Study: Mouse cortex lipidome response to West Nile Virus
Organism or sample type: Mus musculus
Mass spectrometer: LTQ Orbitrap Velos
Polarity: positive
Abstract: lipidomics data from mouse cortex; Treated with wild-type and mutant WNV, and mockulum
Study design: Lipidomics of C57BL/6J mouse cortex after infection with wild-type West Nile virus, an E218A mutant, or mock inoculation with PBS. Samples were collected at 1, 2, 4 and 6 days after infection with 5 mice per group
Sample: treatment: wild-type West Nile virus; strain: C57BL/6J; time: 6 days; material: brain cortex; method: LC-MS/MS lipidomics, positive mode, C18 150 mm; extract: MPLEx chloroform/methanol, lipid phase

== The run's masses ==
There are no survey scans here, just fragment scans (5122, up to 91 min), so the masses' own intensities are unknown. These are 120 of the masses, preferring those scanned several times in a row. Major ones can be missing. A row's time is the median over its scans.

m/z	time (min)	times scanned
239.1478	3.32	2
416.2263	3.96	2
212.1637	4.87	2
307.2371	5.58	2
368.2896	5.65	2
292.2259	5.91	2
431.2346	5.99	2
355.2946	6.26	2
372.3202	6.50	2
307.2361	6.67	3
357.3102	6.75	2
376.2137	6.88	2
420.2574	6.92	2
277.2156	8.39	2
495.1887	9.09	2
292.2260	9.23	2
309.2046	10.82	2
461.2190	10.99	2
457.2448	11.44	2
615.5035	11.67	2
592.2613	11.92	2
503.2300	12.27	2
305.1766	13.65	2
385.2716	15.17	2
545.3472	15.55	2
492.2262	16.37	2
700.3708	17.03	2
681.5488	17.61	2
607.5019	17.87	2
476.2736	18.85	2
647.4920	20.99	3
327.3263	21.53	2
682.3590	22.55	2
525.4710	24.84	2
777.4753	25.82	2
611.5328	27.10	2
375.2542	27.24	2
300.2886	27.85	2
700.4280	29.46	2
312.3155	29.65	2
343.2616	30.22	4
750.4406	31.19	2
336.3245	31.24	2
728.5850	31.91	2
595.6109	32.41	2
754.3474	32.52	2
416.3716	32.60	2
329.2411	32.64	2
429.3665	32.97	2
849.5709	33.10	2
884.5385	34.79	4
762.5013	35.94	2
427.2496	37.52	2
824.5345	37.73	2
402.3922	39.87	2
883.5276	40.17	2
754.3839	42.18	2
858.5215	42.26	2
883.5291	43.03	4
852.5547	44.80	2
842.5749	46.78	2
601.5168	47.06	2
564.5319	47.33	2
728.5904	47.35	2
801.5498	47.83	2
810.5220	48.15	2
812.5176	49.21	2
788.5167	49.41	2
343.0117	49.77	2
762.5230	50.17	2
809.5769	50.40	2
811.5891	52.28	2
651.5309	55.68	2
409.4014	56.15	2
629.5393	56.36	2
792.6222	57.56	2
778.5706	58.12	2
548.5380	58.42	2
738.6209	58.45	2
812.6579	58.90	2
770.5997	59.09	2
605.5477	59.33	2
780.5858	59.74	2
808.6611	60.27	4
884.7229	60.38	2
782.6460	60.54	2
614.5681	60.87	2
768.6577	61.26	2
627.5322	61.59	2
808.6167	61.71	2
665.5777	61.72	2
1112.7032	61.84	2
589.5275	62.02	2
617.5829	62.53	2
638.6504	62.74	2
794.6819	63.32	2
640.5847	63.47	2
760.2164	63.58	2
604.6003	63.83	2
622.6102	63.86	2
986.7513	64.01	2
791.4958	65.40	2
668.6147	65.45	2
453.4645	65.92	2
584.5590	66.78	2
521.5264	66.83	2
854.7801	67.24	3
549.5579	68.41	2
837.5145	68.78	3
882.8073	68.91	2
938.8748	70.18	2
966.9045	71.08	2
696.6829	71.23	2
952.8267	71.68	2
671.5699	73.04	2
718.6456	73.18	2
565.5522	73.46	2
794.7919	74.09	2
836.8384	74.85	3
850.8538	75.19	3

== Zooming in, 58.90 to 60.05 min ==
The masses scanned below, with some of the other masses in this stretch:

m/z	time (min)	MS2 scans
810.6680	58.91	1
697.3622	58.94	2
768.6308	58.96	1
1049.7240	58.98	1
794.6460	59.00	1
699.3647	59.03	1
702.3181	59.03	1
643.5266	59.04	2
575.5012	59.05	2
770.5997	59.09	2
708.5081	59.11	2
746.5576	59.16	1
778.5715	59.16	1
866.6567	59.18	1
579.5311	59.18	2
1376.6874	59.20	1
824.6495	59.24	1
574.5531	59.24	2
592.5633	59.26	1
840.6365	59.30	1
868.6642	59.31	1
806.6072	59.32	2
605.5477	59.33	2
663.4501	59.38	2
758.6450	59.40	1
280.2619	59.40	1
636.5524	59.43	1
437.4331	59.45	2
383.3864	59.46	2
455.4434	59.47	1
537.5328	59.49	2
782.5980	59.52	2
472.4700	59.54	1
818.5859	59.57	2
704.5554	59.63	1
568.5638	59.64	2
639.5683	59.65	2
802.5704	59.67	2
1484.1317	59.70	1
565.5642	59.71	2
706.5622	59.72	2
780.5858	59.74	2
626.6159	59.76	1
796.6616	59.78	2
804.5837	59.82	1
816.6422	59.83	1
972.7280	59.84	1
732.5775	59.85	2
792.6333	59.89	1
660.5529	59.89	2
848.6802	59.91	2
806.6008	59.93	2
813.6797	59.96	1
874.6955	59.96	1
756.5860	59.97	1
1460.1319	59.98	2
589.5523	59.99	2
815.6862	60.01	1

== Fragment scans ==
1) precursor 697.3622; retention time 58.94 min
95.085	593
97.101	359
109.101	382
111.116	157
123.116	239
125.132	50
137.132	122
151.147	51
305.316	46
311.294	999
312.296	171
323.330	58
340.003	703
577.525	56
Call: Low-mass fragments fit 137.132 C10H17+, 125.132 C9H17+, 123.116 C9H15+, 111.116 C8H15+, 109.101 C8H13+, 97.101 C7H13+, 95.085 C7H11+.

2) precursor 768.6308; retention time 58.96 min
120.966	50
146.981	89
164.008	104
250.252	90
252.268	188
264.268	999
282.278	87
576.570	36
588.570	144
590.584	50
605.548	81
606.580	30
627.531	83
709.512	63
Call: HexCer 18:1;O2/21:1, C45H85NO8, [M+H]+; hexosylceramide by its class-specific fragments. Double-bond positions are not determined.
Peak assignments: 250.252: C17H32N+; 252.268: C17H34N+; 264.268: C18H34N+; 282.278: C18H36NO+; 588.570: C39H74NO2+ (C6H12O6 lost); 590.584: C39H76NO2+ (C6H10O6 lost); 605.548: C39H73O4+ (C6H13NO4 lost)

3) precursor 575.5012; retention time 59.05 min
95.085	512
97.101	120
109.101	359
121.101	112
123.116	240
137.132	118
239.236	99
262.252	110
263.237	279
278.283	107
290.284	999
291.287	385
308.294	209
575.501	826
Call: The ion is C37H67O4+.

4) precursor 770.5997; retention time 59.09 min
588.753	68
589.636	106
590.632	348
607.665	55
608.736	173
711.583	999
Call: The ion is C42H86NNaO7P+. This scan alone may not settle the call.

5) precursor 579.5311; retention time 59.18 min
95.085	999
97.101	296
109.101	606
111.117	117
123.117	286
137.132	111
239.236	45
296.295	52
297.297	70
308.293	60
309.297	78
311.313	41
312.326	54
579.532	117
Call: Ion formula probably C37H71O4+.
Peak assignments: 95.085: C7H11+; 97.101: C7H13+; 109.101: C8H13+; 111.117: C8H15+; 123.117: C9H15+; 137.132: C10H17+; 239.236: C16H31O+; 579.532: precursor

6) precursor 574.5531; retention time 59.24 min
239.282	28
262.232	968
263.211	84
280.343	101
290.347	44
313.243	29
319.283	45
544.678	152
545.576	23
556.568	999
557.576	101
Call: The ion is C38H72NO2+. This scan alone may not settle the call. Some main peaks are unassigned, so the spectrum may be mixed.

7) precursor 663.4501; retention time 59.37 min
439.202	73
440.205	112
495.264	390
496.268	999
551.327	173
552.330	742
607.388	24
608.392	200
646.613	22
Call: [M+H]+ of C42H63O4P, probably Tris(2,4-di-tert-butylphenyl)phosphate, CC(C)(C)c1ccc(OP(=O)(Oc2ccc(C(C)(C)C)cc2C(C)(C)C)Oc2ccc(C(C)(C)C)cc2C(C)(C)C)c(C(C)(C)C)c1. Some main peaks are unassigned, so the spectrum may be mixed.

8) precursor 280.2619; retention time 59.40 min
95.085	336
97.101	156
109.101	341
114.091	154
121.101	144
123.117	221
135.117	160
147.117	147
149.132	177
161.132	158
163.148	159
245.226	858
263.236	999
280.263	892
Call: Likely formula C18H33NO ([M+H]+, ion C18H34NO+). Confidence 0.87. Likely class: Fatty Acyls.
Peak assignments: 95.085: C7H11+ (C11H23NO lost); 97.101: C7H13+ (C11H21NO lost); 109.101: C8H13+ (C10H21NO lost); 114.091: C6H12NO+ (C12H22 lost); 121.101: C9H13+ (C9H21NO lost); 123.117: C9H15+ (C9H19NO lost); 135.117: C10H15+ (C8H19NO lost); 147.117: C11H15+; 149.132: C11H17+ (C7H17NO lost); 163.148: C12H19+ (C6H15NO lost); 245.226: C18H29+ (H2O + NH3 lost); 263.236: C18H31O+ (NH3 lost); 280.263: precursor

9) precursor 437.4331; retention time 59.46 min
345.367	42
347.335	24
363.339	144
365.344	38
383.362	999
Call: Ion formula probably C29H57O2+. This ion alone may not settle the call. Some main peaks are unassigned, so the spectrum may be mixed.

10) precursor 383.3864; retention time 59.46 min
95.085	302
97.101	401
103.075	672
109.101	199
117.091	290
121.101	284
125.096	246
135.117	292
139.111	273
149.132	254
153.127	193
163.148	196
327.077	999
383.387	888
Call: Likely formula C25H50O2 ([M+H]+, ion C25H51O2+). Confidence 0.87. Likely class: Fatty Acyls.
Chance of each structure for C25H50O2 [M+H]+: Methyl tetracosanoate, CCCCCCCCCCCCCCCCCCCCCCCC(=O)OC (0.38); none of these (0.62)
Peak assignments: 95.085: C7H11+; 97.101: C7H13+; 103.075: C5H11O2+; 109.101: C8H13+; 117.091: C6H13O2+; 121.101: C9H13+; 125.096: C8H13O+; 135.117: C10H15+; 139.111: C9H15O+; 149.132: C11H17+; 153.127: C10H17O+; 163.148: C12H19+; 383.387: precursor

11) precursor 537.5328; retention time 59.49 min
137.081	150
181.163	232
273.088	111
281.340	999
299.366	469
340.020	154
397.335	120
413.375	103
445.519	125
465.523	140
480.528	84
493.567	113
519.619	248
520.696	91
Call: The ion is C34H69N2O2+. This scan alone may not settle the call.

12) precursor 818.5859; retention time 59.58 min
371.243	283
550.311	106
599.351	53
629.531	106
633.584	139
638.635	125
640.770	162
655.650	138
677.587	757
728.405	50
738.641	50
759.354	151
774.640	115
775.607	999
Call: Ion formula probably C44H85NO10P+.

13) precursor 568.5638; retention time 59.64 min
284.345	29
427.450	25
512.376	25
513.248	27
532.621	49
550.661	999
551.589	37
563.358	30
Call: Ion formula probably C36H74NO3+. Some main peaks are unassigned, so the spectrum may be mixed.

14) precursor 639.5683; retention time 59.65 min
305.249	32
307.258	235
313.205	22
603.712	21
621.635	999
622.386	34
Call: Ion formula probably C43H75O3+. This scan alone may not settle the call. Some main peaks are unassigned, so the spectrum may be mixed.

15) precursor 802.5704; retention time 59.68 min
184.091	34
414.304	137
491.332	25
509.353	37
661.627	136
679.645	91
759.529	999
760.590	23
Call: Likely formula C45H82NO7P ([M+Na]+, ion C45H82NNaO7P+). Confidence 0.82. Likely class: Glycerophospholipids. This scan alone may not settle the call.
Peak assignments: 759.529: C43H77NaO7P+ (C2H5N lost)

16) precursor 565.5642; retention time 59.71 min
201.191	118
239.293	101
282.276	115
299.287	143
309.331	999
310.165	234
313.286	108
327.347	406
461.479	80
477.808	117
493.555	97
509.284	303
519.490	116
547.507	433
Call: The ion is C36H73N2O2+. This scan alone may not settle the call.

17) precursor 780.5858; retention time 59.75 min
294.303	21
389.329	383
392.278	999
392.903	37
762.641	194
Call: Appears at about the same time as scan 15, and the two masses fit one molecule, C45H82NO7P, as [M+Na]+ there and [M+H]+ here. That would make the ion C45H83NO7P+.
Peak assignments: 389.329: C25H43NO2+•; 392.278: C23H38NO4+

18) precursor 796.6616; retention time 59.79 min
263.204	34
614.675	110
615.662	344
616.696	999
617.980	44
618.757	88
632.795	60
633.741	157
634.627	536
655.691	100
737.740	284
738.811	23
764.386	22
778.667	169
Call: The ion is C47H90NO8+. This scan alone may not settle the call. Some main peaks are unassigned, so the spectrum may be mixed.

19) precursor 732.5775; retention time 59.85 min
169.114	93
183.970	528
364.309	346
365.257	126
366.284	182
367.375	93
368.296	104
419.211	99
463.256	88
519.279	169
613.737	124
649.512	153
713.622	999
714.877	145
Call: Ion formula probably C41H81NO7P+. The selected precursor is its M+2 isotope peak.

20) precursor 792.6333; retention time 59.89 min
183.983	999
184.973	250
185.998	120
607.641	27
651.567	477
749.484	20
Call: Ion formula probably C44H89NO8P+. The selected precursor is its M+2 isotope peak.

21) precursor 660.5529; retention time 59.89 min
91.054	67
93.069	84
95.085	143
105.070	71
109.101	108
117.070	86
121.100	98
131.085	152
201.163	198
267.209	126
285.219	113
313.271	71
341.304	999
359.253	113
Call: Likely formula C41H70O5 ([M+NH4]+, ion C41H74NO5+). Confidence 0.94. Likely class: Glycerolipids.
Peak assignments: 91.054: C7H7+; 93.069: C7H9+; 95.085: C7H11+; 105.070: C8H9+; 109.101: C8H13+; 117.070: C9H9+; 121.100: C9H13+; 131.085: C10H11+; 201.163: C15H21+; 267.209: C20H27+; 285.219: C20H29O+; 341.304: C21H41O3+

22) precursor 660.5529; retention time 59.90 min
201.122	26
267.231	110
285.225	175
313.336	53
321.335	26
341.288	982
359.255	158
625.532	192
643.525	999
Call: Ion formula probably C41H74NO5+.

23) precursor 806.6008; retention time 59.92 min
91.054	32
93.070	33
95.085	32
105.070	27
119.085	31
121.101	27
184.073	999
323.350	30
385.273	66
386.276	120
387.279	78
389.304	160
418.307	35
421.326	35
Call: Ion formula probably C47H85NO7P+. Confidence 0.80.
Peak assignments: 184.073: C5H15NO4P+; 385.273: C25H37O3+; 389.304: C25H41O3+

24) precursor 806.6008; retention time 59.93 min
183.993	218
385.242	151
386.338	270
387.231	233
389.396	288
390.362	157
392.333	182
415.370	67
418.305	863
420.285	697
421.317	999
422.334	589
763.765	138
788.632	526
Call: Ion formula probably C47H85NO7P+. This scan alone may not settle the call. Confidence 0.78.
Peak assignments: 387.231: C27H31O2+; 418.305: C22H45NO4P+; 420.285: C21H43NO5P+; 421.317: C25H43NO4+•

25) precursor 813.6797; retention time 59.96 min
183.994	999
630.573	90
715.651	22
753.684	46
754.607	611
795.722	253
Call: Ion formula probably C47H94N2O6P+. This scan alone may not settle the call.

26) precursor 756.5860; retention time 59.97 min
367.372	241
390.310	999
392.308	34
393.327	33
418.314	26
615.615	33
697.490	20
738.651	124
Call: Ion formula probably C43H83NO7P+. This scan alone may not settle the call. Confidence 0.75.
Peak assignments: 390.310: C21H45NO3P+

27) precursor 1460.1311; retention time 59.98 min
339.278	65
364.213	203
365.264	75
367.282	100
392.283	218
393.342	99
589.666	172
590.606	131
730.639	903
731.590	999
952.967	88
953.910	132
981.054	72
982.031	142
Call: Ion formula probably C82H161N2O14P2+. This ion alone may not settle the call. Some main peaks are unassigned, so the spectrum may be mixed.

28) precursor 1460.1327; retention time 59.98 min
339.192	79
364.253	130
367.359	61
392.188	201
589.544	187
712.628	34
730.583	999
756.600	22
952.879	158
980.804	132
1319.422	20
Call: Ion formula probably C82H161N2O14P2+. This ion alone may not settle the call. Some main peaks are unassigned, so the spectrum may be mixed.

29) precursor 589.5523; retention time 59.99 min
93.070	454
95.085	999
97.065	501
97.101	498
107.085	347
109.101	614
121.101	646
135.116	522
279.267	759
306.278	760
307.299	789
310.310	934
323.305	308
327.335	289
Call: Ion formula probably C39H73O3+. Confidence 0.59.
Peak assignments: 93.070: C7H9+; 95.085: C7H11+; 97.065: C6H9O+; 97.101: C7H13+; 107.085: C8H11+; 109.101: C8H13+; 121.101: C9H13+; 135.116: C10H15+; 279.267: C19H35O+; 307.299: C21H39O+

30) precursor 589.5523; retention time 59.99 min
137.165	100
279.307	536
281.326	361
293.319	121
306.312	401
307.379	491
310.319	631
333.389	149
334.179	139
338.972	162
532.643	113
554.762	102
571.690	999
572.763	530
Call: The ion is C39H73O3+. This scan alone may not settle the call.

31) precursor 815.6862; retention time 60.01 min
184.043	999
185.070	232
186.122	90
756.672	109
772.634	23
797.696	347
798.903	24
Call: Ion formula probably C47H94N2O6P+. The selected precursor is its M+2 isotope peak. Confidence 0.51.

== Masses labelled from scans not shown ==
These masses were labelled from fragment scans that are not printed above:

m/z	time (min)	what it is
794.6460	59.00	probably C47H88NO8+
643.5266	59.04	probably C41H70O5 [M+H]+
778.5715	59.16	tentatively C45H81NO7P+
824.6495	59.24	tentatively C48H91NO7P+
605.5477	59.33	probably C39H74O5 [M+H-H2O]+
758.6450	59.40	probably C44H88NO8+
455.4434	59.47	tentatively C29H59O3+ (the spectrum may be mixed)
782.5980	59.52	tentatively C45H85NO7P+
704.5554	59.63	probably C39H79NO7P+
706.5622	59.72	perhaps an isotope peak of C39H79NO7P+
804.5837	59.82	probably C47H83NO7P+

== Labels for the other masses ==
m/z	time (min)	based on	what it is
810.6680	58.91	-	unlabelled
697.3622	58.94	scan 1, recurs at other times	unlabelled (perhaps background, or a peak's tail)
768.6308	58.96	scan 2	HexCer 18:1;O2/21:1, C45H85NO8 [M+H]+
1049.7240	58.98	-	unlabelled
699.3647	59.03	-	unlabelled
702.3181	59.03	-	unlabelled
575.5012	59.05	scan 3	probably C37H67O4+
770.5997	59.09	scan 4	probably C42H86NNaO7P+
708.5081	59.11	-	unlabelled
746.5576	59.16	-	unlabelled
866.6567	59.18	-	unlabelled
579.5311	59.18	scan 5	tentatively C37H71O4+
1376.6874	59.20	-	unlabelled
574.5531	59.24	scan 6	probably C38H72NO2+ (the spectrum may be mixed)
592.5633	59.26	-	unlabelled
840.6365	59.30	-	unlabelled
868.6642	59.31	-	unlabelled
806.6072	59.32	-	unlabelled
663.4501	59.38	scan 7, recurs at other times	likely Tris(2,4-di-tert-butylphenyl)phosphate, C42H63O4P [M+H]+ (the spectrum may be mixed), usually a lab contaminant (perhaps background, or a peak's tail)
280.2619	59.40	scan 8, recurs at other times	probably C18H33NO [M+H]+ (perhaps background, or a peak's tail)
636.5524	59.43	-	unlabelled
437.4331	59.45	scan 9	tentatively C29H57O2+ (the spectrum may be mixed)
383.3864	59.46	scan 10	probably C25H50O2 [M+H]+
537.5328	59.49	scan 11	probably C34H69N2O2+
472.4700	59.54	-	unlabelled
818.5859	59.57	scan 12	tentatively C44H85NO10P+
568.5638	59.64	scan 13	tentatively C36H74NO3+ (the spectrum may be mixed)
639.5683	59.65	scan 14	tentatively C43H75O3+ (the spectrum may be mixed)
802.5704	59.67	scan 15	probably C45H82NO7P [M+Na]+
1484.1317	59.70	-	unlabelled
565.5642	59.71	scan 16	probably C36H73N2O2+
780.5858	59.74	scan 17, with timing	probably [M+H]+ of the molecule that gives 802.5704 (C45H82NO7P)
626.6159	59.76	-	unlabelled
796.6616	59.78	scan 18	probably C47H90NO8+ (the spectrum may be mixed)
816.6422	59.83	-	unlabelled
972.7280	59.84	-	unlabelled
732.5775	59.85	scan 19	perhaps an isotope peak of C41H81NO7P+
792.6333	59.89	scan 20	perhaps an isotope peak of C44H89NO8P+
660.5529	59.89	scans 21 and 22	probably C41H70O5 [M+NH4]+
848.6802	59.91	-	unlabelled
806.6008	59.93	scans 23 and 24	tentatively C47H85NO7P+
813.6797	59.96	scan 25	tentatively C47H94N2O6P+
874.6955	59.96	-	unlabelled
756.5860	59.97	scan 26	tentatively C43H83NO7P+
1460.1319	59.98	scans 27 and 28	tentatively C82H161N2O14P2+ (the spectrum may be mixed)
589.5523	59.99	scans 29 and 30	tentatively C39H73O3+
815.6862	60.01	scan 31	perhaps an isotope peak of C47H94N2O6P+

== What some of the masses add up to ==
- At 59.67 min, 2 masses probably come from one molecule, C45H82NO7P: 802.5704 [M+Na]+ and 780.5858 [M+H]+.